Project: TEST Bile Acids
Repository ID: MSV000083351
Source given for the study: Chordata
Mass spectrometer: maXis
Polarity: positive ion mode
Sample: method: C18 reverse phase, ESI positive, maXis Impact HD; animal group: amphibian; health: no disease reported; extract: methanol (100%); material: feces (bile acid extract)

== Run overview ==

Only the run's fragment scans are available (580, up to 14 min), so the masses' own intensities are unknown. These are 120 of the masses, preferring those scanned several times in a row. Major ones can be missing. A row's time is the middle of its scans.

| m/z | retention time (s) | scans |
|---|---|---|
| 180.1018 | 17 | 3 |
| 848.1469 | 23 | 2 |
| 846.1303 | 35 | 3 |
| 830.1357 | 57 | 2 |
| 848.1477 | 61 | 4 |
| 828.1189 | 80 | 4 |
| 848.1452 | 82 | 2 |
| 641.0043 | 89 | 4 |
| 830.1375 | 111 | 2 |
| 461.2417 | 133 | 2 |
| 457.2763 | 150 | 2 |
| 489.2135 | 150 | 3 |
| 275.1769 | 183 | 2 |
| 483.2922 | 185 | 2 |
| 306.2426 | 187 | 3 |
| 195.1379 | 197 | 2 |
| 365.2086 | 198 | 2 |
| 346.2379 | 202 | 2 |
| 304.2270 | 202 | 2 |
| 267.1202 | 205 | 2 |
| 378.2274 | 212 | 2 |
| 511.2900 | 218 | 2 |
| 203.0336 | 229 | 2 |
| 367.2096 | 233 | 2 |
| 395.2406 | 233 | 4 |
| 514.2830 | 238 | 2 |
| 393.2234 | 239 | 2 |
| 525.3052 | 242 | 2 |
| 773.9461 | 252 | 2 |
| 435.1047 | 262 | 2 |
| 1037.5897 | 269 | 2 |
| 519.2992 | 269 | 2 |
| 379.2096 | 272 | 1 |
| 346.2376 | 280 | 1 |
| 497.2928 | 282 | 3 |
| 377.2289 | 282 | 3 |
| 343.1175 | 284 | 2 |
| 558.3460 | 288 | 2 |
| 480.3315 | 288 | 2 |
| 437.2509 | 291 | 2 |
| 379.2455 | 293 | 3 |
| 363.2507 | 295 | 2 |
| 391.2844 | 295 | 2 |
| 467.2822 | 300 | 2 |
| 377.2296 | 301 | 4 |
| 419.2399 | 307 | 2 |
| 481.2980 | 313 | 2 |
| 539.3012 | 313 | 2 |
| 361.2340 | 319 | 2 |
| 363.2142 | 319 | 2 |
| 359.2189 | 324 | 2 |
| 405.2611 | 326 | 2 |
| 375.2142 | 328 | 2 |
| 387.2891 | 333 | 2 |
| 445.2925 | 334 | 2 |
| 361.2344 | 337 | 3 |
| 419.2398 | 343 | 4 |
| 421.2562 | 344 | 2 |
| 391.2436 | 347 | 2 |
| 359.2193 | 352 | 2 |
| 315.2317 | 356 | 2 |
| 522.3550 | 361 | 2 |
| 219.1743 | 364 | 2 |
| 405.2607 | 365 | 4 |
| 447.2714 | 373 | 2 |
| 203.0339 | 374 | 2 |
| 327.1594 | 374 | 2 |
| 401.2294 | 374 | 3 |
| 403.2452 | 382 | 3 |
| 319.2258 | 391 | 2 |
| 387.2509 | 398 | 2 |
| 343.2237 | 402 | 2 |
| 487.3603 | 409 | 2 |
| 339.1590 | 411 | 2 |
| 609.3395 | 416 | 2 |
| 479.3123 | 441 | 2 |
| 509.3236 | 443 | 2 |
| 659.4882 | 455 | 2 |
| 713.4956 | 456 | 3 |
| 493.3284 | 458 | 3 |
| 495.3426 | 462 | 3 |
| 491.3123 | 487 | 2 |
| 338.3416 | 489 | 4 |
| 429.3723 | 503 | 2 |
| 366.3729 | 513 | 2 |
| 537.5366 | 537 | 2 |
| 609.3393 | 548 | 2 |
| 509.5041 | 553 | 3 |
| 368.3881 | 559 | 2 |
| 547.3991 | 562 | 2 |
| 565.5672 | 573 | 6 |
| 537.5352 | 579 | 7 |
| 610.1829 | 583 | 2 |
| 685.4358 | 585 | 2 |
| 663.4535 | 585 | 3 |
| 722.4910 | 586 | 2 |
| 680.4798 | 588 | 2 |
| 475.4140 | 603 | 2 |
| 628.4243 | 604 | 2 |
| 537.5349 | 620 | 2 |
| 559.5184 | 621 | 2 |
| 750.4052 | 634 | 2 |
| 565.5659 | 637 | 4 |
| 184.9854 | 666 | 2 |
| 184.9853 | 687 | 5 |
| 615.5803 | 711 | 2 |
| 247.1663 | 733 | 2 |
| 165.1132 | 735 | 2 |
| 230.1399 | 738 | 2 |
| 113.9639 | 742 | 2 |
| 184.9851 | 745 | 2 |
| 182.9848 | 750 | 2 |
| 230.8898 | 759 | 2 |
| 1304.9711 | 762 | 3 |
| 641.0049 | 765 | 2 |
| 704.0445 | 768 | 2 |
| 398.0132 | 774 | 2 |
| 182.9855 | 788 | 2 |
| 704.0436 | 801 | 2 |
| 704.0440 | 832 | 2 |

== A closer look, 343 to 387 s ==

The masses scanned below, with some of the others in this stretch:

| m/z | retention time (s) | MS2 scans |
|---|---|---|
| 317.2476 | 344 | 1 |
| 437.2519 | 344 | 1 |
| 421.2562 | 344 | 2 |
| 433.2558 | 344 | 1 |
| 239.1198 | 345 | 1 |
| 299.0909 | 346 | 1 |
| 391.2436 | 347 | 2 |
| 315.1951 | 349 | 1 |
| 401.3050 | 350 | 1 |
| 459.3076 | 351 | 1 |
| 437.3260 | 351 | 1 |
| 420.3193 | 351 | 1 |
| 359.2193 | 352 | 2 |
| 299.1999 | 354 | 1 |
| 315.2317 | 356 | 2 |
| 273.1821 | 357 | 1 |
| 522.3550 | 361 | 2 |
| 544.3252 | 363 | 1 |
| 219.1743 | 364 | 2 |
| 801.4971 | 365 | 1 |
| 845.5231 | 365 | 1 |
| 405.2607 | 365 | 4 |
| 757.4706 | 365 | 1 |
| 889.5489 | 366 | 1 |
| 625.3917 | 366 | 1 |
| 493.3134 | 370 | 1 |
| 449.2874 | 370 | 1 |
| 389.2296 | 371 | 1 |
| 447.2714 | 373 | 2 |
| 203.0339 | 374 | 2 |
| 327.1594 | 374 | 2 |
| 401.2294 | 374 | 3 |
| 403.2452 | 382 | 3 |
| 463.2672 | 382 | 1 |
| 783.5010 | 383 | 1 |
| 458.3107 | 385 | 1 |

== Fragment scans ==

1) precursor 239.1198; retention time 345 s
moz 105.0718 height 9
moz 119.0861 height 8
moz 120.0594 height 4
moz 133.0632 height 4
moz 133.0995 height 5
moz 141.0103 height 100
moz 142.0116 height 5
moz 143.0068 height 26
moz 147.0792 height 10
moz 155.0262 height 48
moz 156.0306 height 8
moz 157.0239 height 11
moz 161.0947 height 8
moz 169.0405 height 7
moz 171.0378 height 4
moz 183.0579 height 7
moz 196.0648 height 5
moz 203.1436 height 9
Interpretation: Ion formula probably C14H20ClO+. Estimated probability 0.52.
Fragment ions:
119.0861 C9H11+
141.0103 C7H6ClO+ (loss of C7H14)
155.0262 C8H8ClO+ (loss of C6H12)
169.0405 C9H10ClO+ (loss of C5H10)
183.0579 C10H12ClO+ (loss of C4H8)
203.1436 C14H19O+ (loss of HCl)

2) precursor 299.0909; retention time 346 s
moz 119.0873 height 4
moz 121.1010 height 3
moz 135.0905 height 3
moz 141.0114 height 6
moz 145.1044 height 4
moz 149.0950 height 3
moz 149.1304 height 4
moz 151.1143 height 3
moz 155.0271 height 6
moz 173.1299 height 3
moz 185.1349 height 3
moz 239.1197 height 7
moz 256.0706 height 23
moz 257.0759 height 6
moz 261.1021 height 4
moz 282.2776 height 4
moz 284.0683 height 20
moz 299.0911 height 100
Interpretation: Composition C17H15O5+; not identified further.

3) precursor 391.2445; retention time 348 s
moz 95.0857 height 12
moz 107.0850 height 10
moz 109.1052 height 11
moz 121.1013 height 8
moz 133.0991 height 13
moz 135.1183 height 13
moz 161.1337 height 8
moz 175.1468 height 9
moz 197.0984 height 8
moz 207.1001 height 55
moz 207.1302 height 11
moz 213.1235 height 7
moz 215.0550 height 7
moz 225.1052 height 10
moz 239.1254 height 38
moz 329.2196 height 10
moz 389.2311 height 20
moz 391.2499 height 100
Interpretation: By mass alone: 121.1013 C9H13+, 107.0850 C8H11+, 95.0857 C7H11+.

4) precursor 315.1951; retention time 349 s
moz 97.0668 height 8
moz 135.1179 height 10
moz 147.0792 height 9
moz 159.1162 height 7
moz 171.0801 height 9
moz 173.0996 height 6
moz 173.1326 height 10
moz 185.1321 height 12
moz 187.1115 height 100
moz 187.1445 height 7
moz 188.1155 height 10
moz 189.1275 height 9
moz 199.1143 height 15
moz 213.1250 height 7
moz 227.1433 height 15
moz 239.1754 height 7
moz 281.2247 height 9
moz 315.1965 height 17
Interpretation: [M+H]+ of C20H26O3; probably CC(C)c1ccc2c(c1)C(=O)CC1C(C)(C(=O)O)CCCC21C or a near isomer. Estimated probability 0.76. Likely class: Prenol lipids.
Chance of each structure for C20H26O3 [M+H]+:
CC(C)c1ccc2c(c1)C(=O)CC1C(C)(C(=O)O)CCCC21C, p=0.47
CCc1c(C)ccc2c1C(=O)CC1C(C)(C(=O)O)CCCC21C, p=0.04
other, p=0.49
Fragment ions:
159.1162 C12H15+
171.0801 C12H11O+
173.1326 C13H17+
185.1321 C14H17+
187.1115 C13H15O+
189.1275 C13H17O+
227.1433 C16H19O+ (loss of C4H8O2)
315.1965 C20H27O3+ (precursor)

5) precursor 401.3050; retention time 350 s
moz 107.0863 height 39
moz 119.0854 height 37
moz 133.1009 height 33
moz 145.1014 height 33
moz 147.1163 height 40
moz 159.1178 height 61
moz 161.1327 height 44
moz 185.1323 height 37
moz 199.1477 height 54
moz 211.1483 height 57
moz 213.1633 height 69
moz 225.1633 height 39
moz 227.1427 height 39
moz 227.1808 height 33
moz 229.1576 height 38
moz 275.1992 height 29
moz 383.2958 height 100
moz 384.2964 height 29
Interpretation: Composition C26H41O3+; not identified further. Estimated probability 1.00. Likely class: Steroids and steroid derivatives.
Fragment ions:
107.0863 C8H11+
119.0854 C9H11+
133.1009 C10H13+
145.1014 C11H13+
147.1163 C11H15+
161.1327 C12H17+
185.1323 C14H17+
199.1477 C15H19+
211.1483 C16H19+
213.1633 C16H21+
225.1633 C17H21+
227.1427 C16H19O+
229.1576 C16H21O+

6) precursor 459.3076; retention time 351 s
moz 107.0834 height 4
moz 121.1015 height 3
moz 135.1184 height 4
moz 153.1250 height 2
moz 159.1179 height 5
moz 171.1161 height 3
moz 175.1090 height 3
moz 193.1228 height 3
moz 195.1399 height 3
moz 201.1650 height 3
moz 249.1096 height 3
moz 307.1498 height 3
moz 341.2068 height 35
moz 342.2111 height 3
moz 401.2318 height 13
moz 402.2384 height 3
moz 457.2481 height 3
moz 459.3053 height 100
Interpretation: Ion formula probably C26H44NaO5+.

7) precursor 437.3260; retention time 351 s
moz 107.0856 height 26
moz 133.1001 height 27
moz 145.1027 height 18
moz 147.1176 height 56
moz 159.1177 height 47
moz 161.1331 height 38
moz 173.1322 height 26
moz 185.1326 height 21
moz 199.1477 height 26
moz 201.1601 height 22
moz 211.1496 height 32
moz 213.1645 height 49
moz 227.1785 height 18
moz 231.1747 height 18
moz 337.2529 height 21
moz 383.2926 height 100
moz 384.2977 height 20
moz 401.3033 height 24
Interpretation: Composition C26H45O5+; not identified further. Estimated probability 0.99. Likely class: Steroids and steroid derivatives.
Fragment ions:
107.0856 C8H11+
133.1001 C10H13+
147.1176 C11H15+
161.1331 C12H17+
173.1322 C13H17+
185.1326 C14H17+
199.1477 C15H19+
213.1645 C16H21+
227.1785 C17H23+
231.1747 C16H23O+
337.2529 C24H33O+
401.3033 C26H41O3+ (loss of 2 H2O)

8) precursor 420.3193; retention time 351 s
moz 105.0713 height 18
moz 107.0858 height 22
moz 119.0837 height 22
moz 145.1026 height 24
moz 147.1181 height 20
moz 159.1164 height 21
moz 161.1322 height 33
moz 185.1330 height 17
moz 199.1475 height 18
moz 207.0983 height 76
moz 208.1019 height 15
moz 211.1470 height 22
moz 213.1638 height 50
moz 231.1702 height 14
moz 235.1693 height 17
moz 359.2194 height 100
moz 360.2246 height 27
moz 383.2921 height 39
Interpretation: By mass alone: 161.1322 C12H17+, 159.1164 C12H15+, 107.0858 C8H11+.

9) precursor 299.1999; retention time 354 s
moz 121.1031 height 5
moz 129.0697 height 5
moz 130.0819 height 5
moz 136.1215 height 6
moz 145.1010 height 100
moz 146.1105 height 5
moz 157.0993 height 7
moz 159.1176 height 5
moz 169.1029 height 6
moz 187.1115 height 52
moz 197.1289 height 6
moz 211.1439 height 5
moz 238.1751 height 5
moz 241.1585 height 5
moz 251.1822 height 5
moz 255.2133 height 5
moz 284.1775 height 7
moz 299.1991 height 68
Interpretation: Ion formula probably C20H27O2+. Estimated probability 0.80.
Fragment ions:
129.0697 C10H9+
145.1010 C11H13+
159.1176 C12H15+
187.1115 C13H15O+
241.1585 C17H21O+ (loss of C3H6O)
299.1991 C20H27O2+ (precursor)

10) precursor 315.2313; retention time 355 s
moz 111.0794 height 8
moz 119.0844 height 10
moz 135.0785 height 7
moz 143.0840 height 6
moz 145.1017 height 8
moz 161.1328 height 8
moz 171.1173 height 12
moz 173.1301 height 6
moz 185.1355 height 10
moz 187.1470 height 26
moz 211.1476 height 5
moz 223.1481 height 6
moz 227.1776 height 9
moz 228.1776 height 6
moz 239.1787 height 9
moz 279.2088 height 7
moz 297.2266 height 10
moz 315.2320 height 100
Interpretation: Composition C21H31O2+; not identified further.

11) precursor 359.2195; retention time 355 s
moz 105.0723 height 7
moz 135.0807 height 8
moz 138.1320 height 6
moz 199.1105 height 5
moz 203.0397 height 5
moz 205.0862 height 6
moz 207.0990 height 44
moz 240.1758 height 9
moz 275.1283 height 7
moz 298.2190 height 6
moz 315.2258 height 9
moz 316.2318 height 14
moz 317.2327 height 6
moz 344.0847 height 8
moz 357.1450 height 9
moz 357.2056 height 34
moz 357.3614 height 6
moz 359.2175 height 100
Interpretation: Ion formula probably C20H32NaO4+.

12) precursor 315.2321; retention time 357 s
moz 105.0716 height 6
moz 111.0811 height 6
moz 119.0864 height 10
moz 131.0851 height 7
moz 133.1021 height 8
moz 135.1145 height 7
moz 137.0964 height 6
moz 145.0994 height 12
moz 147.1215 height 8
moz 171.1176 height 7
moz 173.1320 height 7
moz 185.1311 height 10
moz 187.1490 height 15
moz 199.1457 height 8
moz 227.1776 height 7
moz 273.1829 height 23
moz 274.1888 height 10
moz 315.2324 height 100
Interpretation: Ion formula probably C21H31O2+.

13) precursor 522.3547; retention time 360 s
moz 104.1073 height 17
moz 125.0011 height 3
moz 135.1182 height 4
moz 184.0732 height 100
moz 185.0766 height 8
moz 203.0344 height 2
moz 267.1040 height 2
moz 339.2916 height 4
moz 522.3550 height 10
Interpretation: LPC 18:1, C26H52NO7P, [M+H]+; lysophosphatidylcholine by its class-specific fragments.
Fragment ions:
104.1073 C5H14NO+
184.0732 C5H15NO4P+
522.3550 C26H53NO7P+ (precursor)

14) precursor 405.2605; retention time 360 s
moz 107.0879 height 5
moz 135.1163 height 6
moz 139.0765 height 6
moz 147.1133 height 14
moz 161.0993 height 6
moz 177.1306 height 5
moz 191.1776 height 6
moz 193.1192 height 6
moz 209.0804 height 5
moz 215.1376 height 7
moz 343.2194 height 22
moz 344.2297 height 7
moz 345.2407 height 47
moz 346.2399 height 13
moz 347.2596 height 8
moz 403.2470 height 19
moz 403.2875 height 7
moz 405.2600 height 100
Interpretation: Ion formula probably C22H38NaO5+.

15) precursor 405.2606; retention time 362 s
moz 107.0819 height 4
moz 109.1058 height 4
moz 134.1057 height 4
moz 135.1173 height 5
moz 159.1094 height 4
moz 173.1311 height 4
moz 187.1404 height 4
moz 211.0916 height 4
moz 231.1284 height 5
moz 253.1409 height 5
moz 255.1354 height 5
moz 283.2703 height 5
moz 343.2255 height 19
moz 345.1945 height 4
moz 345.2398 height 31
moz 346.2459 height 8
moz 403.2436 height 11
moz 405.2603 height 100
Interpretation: Ion formula probably C22H38NaO5+.

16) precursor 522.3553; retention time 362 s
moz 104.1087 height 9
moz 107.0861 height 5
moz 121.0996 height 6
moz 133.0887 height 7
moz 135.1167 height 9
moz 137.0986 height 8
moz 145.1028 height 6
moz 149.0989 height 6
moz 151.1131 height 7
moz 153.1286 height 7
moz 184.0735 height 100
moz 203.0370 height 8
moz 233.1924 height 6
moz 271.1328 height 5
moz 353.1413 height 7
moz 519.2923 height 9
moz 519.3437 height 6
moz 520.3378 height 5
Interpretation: Composition C26H53NO7P+; not identified further. Estimated probability 0.99. Likely class: Glycerophospholipids.
Fragment ions:
107.0861 C8H11+
135.1167 C10H15+
184.0735 C5H15NO4P+
271.1328 C17H19O3+

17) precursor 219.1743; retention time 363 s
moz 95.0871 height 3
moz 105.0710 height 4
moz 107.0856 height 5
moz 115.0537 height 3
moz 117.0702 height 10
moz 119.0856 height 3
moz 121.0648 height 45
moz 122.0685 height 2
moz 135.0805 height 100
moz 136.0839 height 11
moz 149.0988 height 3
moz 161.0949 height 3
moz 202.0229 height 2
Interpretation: Composition C15H23O+; not identified further. Estimated probability 1.00.
Chance of each structure for C15H22O [M+H]+:
Xanthorrhizol, CC(C)=CCCC(C)c1ccc(C)c(O)c1, p=0.10
8-Hydroxycalamenene, Cc1cc(O)c2c(c1)C(C(C)C)CCC2C, p=0.04
other, p=0.86
Fragment ions:
107.0856 C8H11+
117.0702 C9H9+
121.0648 C8H9O+ (loss of C7H14)
135.0805 C9H11O+ (loss of C6H12)

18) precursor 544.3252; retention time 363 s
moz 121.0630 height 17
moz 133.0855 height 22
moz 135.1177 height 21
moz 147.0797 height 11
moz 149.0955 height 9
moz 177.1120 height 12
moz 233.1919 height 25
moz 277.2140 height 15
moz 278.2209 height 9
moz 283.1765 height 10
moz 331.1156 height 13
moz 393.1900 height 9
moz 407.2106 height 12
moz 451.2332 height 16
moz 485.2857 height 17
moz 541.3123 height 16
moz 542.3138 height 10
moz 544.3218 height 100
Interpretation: By mass alone: 149.0955 C10H13O+, 133.0855 C6H13O3+.

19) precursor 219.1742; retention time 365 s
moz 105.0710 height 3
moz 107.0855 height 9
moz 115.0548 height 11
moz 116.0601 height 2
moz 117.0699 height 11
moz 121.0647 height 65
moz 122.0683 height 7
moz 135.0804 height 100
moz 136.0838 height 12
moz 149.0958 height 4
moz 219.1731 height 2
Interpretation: Composition C15H23O+; not identified further. Estimated probability 1.00.
Chance of each structure for C15H22O [M+H]+:
Xanthorrhizol, CC(C)=CCCC(C)c1ccc(C)c(O)c1, p=0.10
8-Hydroxycalamenene, Cc1cc(O)c2c(c1)C(C(C)C)CCC2C, p=0.04
other, p=0.86
Fragment ions:
107.0855 C8H11+
115.0548 C9H7+
117.0699 C9H9+
121.0647 C8H9O+ (loss of C7H14)
135.0804 C9H11O+ (loss of C6H12)
149.0958 C10H13O+ (loss of C5H10)
219.1731 C15H23O+ (precursor)

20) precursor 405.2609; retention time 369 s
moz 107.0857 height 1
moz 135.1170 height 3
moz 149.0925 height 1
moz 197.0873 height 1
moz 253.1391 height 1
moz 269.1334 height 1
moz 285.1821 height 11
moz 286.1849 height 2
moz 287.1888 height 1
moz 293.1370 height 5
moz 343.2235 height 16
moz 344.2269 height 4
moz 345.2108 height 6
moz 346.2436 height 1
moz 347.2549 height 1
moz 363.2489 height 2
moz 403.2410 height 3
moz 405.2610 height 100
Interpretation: [M+Na]+ of C22H38O5; best candidate, uncertain: misoprostol, CCCCC(C)(O)CC=CC1C(O)CC(=O)C1CCCCCCC(=O)OC. Estimated probability 0.58.
Chance of each structure for C22H38O5 [M+Na]+:
misoprostol, CCCCC(C)(O)CC=CC1C(O)CC(=O)C1CCCCCCC(=O)OC, p=0.58
other, p=0.42
Fragment ions:
107.0857 C8H11+
135.1170 C10H15+
285.1821 C17H26NaO2+
343.2235 C20H32NaO3+ (loss of C2H6O2)
347.2549 C20H36NaO3+ (loss of C2H2O2)
405.2610 C22H38NaO5+ (precursor)

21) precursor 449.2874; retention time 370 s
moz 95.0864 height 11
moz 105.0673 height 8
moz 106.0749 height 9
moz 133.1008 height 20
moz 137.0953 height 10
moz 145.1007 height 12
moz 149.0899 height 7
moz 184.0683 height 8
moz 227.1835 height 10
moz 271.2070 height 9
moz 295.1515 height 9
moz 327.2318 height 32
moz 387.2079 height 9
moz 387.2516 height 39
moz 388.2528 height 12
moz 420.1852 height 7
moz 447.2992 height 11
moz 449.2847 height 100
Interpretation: Ion formula probably C24H42NaO6+.

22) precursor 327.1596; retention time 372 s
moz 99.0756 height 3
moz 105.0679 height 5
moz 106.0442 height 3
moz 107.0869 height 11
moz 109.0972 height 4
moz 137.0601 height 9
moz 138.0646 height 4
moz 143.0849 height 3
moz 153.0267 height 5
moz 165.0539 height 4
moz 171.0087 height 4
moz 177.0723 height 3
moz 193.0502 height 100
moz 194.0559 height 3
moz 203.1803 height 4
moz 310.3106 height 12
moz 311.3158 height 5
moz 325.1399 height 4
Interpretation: Ion formula probably C20H23O4+. A better scan would help confirm this. Estimated probability 0.72.
Fragment ions:
137.0601 C8H9O2+
193.0502 C10H9O4+

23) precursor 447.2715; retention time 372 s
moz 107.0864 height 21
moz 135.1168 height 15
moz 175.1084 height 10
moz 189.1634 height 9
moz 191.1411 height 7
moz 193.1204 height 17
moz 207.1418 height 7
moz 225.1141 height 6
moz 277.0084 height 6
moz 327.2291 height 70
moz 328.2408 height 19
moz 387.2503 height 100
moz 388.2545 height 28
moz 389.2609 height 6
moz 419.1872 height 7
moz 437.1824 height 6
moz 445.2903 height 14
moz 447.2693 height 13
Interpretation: C24H40NaO6+; most likely C24H40O6 as [M+Na]+. No structure assigned. Estimated probability 0.76. Likely class: Prenol lipids.
Fragment ions:
107.0864 C8H11+
135.1168 C10H15+
175.1084 C10H16NaO+
189.1634 C14H21+
191.1411 C11H20NaO+
193.1204 C10H18NaO2+
327.2291 C20H32NaO2+
387.2503 C22H36NaO4+ (loss of C2H4O2)
447.2693 C24H40NaO6+ (precursor)

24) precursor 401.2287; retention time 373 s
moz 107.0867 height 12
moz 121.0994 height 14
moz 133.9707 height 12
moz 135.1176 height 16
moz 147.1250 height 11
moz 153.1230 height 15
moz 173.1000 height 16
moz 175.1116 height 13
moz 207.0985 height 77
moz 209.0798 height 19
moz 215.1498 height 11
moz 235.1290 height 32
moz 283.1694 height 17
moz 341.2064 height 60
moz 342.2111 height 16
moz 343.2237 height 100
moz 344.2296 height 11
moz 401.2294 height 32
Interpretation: Composition C22H34NaO5+; not identified further. A better scan would help confirm this. Estimated probability 0.91.
Chance of each structure for C22H34O5 [M+Na]+:
CC(=O)OC1CC(C)C2CC2C2=C(C(O)OC2O)C1C(C)CCC=C(C)C, p=0.16
other, p=0.84
Fragment ions:
135.1176 C10H15+
175.1116 C12H15O+
207.0985 C10H16NaO3+
209.0798 C11H13O4+
283.1694 C19H23O2+
343.2237 C20H32NaO3+ (loss of C2H2O2)
401.2294 C22H34NaO5+ (precursor)

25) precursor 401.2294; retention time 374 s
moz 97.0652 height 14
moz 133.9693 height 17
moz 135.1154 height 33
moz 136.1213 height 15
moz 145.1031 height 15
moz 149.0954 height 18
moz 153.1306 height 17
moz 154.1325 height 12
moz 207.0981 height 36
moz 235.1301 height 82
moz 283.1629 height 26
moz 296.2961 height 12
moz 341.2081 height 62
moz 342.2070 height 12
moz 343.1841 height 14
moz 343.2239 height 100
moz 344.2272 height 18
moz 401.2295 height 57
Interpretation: Composition C22H34NaO5+; not identified further. Estimated probability 0.92.
Chance of each structure for C22H34O5 [M+Na]+:
CC(=O)OC1CC(C)C2CC2C2=C(C(O)OC2O)C1C(C)CCC=C(C)C, p=0.20
other, p=0.80
Fragment ions:
97.0652 C6H9O+
149.0954 C10H13O+
207.0981 C10H16NaO3+
235.1301 C12H20NaO3+
341.2081 C20H30NaO3+ (loss of C2H4O2)
343.2239 C20H32NaO3+ (loss of C2H2O2)
401.2295 C22H34NaO5+ (precursor)

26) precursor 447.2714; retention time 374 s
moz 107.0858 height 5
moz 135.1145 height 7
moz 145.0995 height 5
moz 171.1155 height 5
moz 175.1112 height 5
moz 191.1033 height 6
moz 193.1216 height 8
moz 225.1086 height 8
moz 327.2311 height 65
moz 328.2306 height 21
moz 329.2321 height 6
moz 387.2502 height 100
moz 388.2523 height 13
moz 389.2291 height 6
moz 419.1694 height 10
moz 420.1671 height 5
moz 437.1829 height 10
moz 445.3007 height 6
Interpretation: C24H40NaO6+; most likely C24H40O6 as [M+Na]+. No structure assigned. Estimated probability 0.70.
Fragment ions:
107.0858 C8H11+
175.1112 C12H15O+
191.1033 C10H16NaO2+
193.1216 C12H17O2+
225.1086 C10H18NaO4+
327.2311 C22H31O2+
387.2502 C22H36NaO4+ (loss of C2H4O2)
389.2291 C21H34NaO5+ (loss of C3H6O)

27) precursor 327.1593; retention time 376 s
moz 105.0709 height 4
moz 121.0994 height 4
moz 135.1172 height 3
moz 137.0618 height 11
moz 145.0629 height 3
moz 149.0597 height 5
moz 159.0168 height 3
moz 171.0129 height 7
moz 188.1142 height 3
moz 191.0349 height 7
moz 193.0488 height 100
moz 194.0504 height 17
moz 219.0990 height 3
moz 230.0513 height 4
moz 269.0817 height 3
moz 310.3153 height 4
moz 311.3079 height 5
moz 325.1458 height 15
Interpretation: C20H23O4+; most likely C20H22O4 as [M+H]+. No structure assigned. Estimated probability 0.79. Likely class: Coumarins and derivatives.
Fragment ions:
149.0597 C9H9O2+
193.0488 C10H9O4+

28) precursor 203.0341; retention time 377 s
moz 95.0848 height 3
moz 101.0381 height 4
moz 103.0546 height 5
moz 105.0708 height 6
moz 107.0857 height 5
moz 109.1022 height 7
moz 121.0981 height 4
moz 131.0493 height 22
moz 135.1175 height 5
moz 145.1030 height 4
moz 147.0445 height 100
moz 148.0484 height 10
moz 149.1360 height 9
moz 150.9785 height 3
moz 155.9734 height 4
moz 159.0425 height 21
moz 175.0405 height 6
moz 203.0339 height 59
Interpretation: [M+H]+ of C11H6O4; best candidate, uncertain: Bergaptol, O=c1ccc2c(O)c3ccoc3cc2o1. Estimated probability 0.58. Likely class: Coumarins and derivatives.
Chance of each structure for C11H6O4 [M+H]+:
Bergaptol, O=c1ccc2c(O)c3ccoc3cc2o1, p=0.58
Xanthotoxol, O=c1ccc2cc3ccoc3c(O)c2o1, p=0.10
Isobergaptol, O=c1ccc2c(O)cc3occc3c2o1, p=0.04
other, p=0.28
Fragment ions:
103.0546 C8H7+ (loss of C3O4)
131.0493 C9H7O+ (loss of C2O3)
147.0445 C9H7O2+ (loss of C2O2)
203.0339 C11H7O4+ (precursor)

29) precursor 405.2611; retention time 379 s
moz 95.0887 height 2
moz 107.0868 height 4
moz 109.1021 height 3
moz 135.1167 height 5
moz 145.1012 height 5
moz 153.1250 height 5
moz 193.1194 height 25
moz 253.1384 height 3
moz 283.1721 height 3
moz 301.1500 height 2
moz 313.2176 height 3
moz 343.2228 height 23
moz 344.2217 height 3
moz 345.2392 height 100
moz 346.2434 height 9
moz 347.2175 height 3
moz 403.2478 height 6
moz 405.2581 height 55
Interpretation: Losses from the precursor: C2H4O2 to 345.2392. By mass alone: 145.1012 C11H13+.

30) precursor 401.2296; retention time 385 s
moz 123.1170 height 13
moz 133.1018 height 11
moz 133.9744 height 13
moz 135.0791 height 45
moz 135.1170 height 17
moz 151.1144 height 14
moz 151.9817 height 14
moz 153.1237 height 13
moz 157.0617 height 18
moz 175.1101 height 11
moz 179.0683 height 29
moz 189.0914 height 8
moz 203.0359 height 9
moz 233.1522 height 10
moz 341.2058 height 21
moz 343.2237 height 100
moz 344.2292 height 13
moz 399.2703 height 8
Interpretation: Ion formula probably C22H34NaO5+. Estimated probability 0.85.
Fragment ions:
123.1170 C9H15+
133.1018 C10H13+
135.1170 C10H15+
157.0617 C9H10NaO+
175.1101 C10H16NaO+
179.0683 C8H12NaO3+
189.0914 C12H13O2+
343.2237 C20H32NaO3+ (loss of C2H2O2)

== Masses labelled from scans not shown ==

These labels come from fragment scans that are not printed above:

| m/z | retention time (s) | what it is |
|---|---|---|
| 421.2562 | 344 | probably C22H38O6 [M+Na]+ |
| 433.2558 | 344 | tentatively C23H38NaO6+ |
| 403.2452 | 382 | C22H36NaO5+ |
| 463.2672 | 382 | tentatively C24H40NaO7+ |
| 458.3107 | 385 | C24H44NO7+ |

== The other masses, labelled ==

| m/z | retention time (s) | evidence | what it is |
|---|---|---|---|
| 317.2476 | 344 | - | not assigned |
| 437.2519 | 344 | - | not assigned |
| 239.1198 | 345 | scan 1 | tentatively C14H20ClO+ |
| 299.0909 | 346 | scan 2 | probably C17H15O5+ |
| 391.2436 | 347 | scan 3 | not assigned |
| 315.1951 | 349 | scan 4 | likely CC(C)c1ccc2c(c1)C(=O)CC1C(C)(C(=O)O)CCCC21C or an isomer, C20H26O3 [M+H]+ |
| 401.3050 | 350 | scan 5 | C26H41O3+ |
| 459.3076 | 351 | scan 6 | tentatively C26H44NaO5+ |
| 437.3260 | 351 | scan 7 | C26H45O5+ |
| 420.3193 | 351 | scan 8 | not assigned |
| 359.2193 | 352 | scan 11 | tentatively C20H32NaO4+ |
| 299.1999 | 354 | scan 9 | tentatively C20H27O2+ |
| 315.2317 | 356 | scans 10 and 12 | probably C21H31O2+ |
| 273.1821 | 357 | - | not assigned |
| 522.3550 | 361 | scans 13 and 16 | LPC 18:1, C26H52NO7P [M+H]+ |
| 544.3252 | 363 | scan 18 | not assigned |
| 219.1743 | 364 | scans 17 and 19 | C15H23O+ |
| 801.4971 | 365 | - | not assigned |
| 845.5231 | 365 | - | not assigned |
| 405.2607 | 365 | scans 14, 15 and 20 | tentatively misoprostol, C22H38O5 [M+Na]+ |
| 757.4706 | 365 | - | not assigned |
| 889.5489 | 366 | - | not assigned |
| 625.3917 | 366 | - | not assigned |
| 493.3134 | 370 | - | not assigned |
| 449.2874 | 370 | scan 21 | tentatively C24H42NaO6+ |
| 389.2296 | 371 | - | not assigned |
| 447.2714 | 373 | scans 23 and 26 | probably C24H40O6 [M+Na]+ |
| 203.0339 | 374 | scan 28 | tentatively Bergaptol, C11H6O4 [M+H]+ |
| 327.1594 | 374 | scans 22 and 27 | probably C20H22O4 [M+H]+ |
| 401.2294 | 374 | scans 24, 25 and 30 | probably C22H34NaO5+ |
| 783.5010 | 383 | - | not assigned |